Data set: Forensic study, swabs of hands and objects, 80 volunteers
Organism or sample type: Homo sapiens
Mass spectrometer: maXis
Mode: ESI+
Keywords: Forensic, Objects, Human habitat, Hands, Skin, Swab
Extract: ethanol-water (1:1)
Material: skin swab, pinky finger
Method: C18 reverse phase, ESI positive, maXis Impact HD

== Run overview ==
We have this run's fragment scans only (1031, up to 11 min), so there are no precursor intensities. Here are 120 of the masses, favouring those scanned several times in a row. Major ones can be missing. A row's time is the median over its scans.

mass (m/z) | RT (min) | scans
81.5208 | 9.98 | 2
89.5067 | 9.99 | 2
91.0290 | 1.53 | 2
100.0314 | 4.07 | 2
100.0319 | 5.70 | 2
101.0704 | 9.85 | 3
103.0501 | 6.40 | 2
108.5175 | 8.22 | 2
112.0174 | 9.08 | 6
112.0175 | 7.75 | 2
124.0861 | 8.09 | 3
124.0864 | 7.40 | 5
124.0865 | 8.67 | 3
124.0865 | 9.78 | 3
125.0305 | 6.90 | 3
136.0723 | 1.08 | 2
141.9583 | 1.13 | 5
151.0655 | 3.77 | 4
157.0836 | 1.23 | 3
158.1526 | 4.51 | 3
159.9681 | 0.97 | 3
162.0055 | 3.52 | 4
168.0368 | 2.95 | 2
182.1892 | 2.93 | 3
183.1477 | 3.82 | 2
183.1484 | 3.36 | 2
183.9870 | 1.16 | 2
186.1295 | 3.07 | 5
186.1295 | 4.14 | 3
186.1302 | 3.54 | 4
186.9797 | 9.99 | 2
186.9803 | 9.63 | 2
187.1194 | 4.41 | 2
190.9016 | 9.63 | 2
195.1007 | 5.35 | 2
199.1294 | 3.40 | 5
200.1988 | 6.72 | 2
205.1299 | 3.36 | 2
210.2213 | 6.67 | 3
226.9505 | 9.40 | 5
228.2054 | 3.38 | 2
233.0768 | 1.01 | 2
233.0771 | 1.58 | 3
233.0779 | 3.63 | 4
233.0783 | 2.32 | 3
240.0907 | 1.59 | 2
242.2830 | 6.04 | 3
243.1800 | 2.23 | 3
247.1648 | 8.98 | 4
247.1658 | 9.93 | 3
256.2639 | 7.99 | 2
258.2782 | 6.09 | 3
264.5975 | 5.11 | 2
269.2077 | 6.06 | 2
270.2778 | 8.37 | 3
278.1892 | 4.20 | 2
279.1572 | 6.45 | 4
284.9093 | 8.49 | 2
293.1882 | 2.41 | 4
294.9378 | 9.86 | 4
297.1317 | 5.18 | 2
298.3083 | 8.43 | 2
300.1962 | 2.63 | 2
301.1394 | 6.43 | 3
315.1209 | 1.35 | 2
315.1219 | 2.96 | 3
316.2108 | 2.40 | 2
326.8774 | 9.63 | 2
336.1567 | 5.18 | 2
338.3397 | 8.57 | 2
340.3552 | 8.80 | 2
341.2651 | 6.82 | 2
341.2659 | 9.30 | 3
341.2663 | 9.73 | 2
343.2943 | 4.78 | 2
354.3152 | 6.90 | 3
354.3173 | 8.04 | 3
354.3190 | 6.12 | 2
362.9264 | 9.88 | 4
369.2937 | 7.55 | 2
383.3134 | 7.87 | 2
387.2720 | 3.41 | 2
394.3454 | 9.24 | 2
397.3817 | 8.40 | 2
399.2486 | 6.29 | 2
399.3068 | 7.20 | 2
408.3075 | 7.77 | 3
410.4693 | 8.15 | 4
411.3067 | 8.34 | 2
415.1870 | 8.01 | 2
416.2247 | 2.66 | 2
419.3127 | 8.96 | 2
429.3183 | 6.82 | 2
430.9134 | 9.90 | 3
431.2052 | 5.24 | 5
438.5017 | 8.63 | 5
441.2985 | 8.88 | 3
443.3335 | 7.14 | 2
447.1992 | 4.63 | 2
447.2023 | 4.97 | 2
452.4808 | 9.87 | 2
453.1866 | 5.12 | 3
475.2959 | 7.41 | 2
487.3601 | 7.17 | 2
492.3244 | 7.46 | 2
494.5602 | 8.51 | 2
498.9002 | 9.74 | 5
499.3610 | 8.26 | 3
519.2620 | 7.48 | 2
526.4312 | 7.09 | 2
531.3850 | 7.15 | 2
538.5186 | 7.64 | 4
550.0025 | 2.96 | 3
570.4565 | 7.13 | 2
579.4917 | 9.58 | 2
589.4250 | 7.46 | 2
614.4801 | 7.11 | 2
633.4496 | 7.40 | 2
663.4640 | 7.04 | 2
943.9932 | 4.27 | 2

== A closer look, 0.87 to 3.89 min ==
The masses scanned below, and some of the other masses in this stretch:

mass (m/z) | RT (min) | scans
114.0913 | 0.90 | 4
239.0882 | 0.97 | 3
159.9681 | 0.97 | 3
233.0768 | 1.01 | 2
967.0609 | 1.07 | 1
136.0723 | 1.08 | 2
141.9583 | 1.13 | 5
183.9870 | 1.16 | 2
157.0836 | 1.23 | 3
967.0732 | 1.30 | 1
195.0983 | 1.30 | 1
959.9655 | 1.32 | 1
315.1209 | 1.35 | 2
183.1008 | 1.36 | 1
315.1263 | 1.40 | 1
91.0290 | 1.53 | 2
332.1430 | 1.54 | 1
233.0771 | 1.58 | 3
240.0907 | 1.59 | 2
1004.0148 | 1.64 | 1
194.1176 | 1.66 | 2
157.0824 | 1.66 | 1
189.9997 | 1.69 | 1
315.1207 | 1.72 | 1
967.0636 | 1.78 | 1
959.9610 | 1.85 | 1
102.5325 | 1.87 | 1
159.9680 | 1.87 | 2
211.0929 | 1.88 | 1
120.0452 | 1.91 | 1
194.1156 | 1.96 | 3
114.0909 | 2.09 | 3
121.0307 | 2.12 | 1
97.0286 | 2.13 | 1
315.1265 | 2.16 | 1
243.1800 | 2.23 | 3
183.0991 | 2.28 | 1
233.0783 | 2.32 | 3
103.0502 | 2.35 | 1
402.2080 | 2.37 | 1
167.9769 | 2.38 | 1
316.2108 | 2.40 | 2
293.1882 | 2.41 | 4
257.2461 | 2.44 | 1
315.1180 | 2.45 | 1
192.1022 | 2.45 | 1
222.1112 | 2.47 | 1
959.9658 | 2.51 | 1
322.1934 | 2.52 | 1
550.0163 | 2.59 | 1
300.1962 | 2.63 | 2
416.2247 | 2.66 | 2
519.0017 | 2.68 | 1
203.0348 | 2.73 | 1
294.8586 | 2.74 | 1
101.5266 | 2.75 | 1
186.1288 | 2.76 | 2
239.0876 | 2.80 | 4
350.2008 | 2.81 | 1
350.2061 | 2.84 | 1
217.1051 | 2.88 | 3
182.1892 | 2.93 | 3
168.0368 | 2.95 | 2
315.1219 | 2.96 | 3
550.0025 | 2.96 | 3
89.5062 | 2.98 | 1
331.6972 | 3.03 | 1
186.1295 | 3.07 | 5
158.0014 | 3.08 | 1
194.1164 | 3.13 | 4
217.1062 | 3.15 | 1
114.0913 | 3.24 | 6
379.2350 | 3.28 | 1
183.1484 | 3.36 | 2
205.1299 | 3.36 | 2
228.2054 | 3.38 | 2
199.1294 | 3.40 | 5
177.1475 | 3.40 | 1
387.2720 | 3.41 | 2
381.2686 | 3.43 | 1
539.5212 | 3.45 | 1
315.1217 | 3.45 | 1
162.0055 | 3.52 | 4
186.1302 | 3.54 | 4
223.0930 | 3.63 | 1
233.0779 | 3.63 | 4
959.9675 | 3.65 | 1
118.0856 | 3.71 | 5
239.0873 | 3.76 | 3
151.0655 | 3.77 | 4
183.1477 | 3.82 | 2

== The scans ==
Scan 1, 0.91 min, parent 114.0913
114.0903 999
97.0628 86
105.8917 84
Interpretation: Ion formula C6H12NO+; adduct and structure open. This scan alone may not settle the call.

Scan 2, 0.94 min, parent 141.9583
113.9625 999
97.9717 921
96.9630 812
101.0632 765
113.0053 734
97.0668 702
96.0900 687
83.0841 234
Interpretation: Losses from the precursor: CO to 113.9625. No confident formula. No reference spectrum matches.

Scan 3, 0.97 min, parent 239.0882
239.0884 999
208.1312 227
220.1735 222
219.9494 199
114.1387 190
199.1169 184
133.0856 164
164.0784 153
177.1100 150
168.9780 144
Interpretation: Ion formula probably C10H16NaO5+. This spectrum alone may not be enough to confirm it. Much of the strong signal is not assigned to this ion.

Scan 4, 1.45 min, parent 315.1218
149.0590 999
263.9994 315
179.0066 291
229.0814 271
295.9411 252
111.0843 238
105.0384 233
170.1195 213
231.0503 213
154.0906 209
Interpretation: Ion formula probably C18H19O5+. Much of the strong signal is not assigned to this ion.

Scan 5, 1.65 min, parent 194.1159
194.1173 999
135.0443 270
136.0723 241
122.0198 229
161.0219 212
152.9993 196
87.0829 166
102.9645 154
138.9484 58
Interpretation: Ion formula probably C11H16NO2+. This scan alone may not settle the call.

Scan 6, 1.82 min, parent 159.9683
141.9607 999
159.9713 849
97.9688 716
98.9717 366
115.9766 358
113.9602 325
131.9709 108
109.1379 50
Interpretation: Likely inorganic or metal-containing ion. Estimated probability 0.80.

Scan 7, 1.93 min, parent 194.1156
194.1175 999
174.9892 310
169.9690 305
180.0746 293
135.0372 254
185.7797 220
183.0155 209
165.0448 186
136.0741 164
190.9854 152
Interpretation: Ion formula probably C11H16NO2+. This scan alone may not settle the call. Much of the strong signal is not assigned to this ion.

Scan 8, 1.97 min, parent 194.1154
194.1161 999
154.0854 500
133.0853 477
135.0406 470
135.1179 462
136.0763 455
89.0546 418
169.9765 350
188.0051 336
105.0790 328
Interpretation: Ion formula probably C11H16NO2+. This scan alone may not settle the call. Much of the strong signal is not assigned to this ion.

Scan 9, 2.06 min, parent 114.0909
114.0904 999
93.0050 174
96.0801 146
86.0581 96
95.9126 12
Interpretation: Ion formula probably C6H12NO+. This scan alone may not settle the call.

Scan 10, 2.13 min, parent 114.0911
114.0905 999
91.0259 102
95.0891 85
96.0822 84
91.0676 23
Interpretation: Ion formula probably C6H12NO+. This scan alone may not settle the call.

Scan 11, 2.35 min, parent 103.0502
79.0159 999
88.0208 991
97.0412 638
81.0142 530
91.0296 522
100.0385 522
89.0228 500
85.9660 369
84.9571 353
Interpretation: Ion formula probably C3H7N2O2+. Much of the strong signal is not assigned to this ion.

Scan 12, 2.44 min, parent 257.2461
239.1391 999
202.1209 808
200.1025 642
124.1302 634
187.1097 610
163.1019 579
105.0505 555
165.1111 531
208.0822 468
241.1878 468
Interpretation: No confident formula. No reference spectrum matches.

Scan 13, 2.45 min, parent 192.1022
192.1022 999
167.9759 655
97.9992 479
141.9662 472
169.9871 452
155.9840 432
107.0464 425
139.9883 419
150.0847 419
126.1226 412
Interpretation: Ion formula probably C11H14NO2+. This scan alone may not settle the call. Much of the strong signal is not assigned to this ion.

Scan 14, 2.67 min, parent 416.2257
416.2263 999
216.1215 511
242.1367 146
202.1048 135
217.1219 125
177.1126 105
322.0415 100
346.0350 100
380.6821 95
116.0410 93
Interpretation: No confident formula. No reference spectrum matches.

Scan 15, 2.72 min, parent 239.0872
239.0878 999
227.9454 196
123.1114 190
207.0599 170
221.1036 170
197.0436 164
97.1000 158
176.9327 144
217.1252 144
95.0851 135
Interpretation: Losses from the precursor: CH4O to 207.0599. Fragments with one fitting formula: 97.1000 C7H13+, 95.0851 C7H11+. No confident formula. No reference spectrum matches.

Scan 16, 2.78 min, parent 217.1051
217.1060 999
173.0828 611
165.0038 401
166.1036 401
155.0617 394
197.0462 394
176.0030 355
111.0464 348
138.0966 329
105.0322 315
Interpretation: Ion formula C10H17O5+; adduct and structure open. This scan alone may not settle the call. Much of the strong signal is not assigned to this ion.

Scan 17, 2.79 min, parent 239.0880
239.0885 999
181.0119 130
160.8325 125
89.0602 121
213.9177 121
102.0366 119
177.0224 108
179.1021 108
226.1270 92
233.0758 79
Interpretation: Ion formula C10H16NaO5+; adduct and structure open. This ion alone may not settle the call.

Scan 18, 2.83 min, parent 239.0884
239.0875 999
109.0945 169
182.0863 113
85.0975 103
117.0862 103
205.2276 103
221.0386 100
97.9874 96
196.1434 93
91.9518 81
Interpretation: Ion formula probably C10H16NaO5+. This ion alone may not settle the call.

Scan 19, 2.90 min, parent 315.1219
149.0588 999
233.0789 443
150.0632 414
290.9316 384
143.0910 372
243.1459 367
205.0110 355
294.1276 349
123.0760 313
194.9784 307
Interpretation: Ion formula probably C18H19O5+. Much of the strong signal is not assigned to this ion.

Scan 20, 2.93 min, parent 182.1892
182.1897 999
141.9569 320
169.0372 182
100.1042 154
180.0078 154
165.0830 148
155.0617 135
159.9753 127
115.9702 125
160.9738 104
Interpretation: Ion formula probably C12H24N+. This scan alone may not settle the call.

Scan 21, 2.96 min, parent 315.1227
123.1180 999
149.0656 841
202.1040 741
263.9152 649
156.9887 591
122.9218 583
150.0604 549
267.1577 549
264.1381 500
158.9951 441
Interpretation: Ion formula probably C18H19O5+. This scan alone may not settle the call. Much of the strong signal is not assigned to this ion.

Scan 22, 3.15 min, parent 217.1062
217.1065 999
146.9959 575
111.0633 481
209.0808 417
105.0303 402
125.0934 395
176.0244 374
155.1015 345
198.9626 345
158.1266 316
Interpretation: Ion formula probably C9H14N4NaO+. This scan alone may not settle the call.

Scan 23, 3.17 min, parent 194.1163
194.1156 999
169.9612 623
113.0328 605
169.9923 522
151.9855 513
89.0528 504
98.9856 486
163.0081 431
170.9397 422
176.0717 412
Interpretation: Ion formula probably C11H16NO2+. This spectrum alone may not be enough to confirm it. Much of the strong signal is not assigned to this ion.

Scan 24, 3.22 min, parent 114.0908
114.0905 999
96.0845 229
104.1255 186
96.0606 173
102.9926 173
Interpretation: Ion formula C6H12NO+; adduct and structure open.

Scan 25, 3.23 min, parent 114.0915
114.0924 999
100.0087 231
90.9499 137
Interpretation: Ion formula C6H12NO+; adduct and structure open.

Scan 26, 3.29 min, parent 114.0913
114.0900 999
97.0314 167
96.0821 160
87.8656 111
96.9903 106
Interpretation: Ion formula C6H12NO+; adduct and structure open. This scan alone may not settle the call.

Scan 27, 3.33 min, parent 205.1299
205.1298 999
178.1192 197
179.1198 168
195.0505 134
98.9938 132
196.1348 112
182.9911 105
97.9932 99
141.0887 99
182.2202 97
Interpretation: Ion formula C10H18N2NaO+; adduct and structure open. This ion alone may not settle the call.

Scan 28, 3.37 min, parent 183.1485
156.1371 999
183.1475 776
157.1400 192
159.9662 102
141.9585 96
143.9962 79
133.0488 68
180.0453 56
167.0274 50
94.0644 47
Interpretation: Ion C10H19N2O+, likely [M+H]+ of C10H18N2O; structure open. This scan alone may not settle the call. Estimated probability 0.92.
Assigned peaks:
- m/z 183.1475 C10H19N2O+ (precursor)
- m/z 156.1371 C9H18NO+
- m/z 94.0644 C6H8N+

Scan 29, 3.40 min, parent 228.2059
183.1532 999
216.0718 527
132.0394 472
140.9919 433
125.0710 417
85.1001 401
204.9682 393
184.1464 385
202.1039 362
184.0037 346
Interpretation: Fragments with one fitting formula: 85.1001 C6H13+. No confident formula. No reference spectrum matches.

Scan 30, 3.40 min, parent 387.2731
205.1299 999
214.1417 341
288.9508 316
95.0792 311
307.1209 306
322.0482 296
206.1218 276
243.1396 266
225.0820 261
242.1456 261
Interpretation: Appears at about the same time as scan 28, and together they fit one molecule, C10H18N2O, as [M+H]+ there and [2M+Na]+ here. So this ion is probably C20H36N4NaO2+.

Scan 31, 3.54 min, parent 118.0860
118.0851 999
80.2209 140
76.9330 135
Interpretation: Ion formula probably C5H12NO2+. This scan alone may not settle the call.

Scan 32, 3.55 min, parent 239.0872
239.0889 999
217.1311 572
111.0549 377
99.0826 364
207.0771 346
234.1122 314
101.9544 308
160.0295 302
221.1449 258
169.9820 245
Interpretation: Ion formula probably C10H16NaO5+. This ion alone may not settle the call. Much of the strong signal is not assigned to this ion.

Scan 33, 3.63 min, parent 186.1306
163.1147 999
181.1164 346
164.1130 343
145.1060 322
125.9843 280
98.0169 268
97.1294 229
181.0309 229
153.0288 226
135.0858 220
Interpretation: No confident formula. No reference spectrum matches.

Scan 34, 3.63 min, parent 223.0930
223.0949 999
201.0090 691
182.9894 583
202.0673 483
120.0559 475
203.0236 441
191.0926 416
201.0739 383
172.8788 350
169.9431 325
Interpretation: Ion formula probably C10H16NaO4+. This ion alone may not settle the call. Much of the strong signal is not assigned to this ion.

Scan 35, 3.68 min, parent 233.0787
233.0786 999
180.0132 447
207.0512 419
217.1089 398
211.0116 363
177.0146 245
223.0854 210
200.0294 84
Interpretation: Ion formula probably C11H14NaO4+. This ion alone may not settle the call. Much of the strong signal is not assigned to this ion.

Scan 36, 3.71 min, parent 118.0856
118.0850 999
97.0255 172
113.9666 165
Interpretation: Ion formula probably C5H12NO2+. This scan alone may not settle the call.

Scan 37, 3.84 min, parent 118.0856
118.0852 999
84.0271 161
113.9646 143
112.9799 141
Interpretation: Ion formula probably C5H12NO2+.

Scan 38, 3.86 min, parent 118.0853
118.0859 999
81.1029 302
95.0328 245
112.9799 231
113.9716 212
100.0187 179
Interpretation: Ion formula probably C5H12NO2+. This scan alone may not settle the call.

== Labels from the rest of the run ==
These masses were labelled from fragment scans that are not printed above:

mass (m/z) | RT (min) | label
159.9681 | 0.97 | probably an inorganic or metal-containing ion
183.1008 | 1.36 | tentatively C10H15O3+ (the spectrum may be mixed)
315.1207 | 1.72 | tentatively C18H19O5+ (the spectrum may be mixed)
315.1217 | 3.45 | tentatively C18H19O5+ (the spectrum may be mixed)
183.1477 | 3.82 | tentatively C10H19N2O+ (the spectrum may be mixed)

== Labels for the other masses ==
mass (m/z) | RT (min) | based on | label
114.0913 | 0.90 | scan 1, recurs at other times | probably C6H12NO+ (perhaps background, or a peak's tail)
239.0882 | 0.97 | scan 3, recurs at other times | tentatively C10H16NaO5+ (the spectrum may be mixed) (perhaps background, or a peak's tail)
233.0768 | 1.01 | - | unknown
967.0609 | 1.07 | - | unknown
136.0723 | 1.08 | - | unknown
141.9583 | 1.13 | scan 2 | unknown
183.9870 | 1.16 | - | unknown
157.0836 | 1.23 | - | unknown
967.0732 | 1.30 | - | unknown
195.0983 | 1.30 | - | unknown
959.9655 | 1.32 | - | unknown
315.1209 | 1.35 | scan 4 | tentatively C18H19O5+ (the spectrum may be mixed)
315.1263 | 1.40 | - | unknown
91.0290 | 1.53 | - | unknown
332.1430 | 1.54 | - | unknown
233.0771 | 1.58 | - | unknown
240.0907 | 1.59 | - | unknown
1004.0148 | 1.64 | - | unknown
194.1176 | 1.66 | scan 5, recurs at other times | tentatively C11H16NO2+ (perhaps background, or a peak's tail)
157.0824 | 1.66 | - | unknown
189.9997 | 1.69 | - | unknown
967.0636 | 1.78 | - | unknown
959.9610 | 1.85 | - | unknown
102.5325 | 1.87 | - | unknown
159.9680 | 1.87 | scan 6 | probably an inorganic or metal-containing ion
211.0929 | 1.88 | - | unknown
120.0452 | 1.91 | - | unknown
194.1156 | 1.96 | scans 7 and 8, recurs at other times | tentatively C11H16NO2+ (the spectrum may be mixed) (perhaps background, or a peak's tail)
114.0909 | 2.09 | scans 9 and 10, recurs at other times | tentatively C6H12NO+ (perhaps background, or a peak's tail)
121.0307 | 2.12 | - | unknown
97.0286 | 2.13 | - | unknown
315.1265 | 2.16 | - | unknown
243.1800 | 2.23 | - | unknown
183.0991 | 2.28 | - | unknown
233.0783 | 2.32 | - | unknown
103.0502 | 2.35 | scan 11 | tentatively C3H7N2O2+ (the spectrum may be mixed)
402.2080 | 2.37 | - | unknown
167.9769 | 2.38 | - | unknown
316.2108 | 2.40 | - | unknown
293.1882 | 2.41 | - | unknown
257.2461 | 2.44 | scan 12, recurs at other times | unknown (perhaps background, or a peak's tail)
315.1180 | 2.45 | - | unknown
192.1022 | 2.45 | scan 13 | tentatively C11H14NO2+ (the spectrum may be mixed)
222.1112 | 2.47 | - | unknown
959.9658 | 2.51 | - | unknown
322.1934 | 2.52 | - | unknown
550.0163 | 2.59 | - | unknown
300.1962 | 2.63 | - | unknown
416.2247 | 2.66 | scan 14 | unknown
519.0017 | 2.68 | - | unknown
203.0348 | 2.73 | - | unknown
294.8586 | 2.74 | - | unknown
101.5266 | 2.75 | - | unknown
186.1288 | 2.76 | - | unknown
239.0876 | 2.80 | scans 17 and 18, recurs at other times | probably C10H16NaO5+ (perhaps background, or a peak's tail)
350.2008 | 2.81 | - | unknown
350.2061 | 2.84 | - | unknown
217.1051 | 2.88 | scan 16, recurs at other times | probably C10H17O5+ (the spectrum may be mixed) (perhaps background, or a peak's tail)
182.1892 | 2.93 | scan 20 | tentatively C12H24N+
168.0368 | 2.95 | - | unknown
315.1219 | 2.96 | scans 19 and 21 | tentatively C18H19O5+ (the spectrum may be mixed)
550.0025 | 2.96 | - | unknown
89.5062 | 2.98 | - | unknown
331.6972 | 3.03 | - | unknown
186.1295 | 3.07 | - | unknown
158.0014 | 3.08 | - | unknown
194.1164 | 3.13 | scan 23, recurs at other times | tentatively C11H16NO2+ (the spectrum may be mixed) (perhaps background, or a peak's tail)
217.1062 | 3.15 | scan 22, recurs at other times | tentatively C9H14N4NaO+ (perhaps background, or a peak's tail)
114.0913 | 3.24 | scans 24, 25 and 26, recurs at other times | probably C6H12NO+ (perhaps background, or a peak's tail)
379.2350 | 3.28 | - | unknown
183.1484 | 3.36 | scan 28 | probably C10H18N2O [M+H]+
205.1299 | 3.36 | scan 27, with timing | probably [M+Na]+ of the molecule that gives 183.1484 (C10H18N2O)
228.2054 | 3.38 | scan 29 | unknown
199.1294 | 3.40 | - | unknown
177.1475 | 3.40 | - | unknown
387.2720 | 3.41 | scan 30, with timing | probably [2M+Na]+ of the molecule that gives 183.1484 (C10H18N2O)
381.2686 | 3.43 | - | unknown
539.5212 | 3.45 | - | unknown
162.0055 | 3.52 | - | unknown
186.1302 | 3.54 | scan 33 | unknown
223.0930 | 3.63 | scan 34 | tentatively C10H16NaO4+ (the spectrum may be mixed)
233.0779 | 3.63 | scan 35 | tentatively C11H14NaO4+ (the spectrum may be mixed)
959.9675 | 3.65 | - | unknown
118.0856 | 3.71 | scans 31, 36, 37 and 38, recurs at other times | tentatively C5H12NO2+ (perhaps background, or a peak's tail)
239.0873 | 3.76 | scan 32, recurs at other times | tentatively C10H16NaO5+ (the spectrum may be mixed) (perhaps background, or a peak's tail)
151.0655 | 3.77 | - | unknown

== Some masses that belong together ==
- At 3.36 min, 3 masses probably come from one molecule, C10H18N2O: 183.1484 [M+H]+, 205.1299 [M+Na]+ and 387.2720 [2M+Na]+.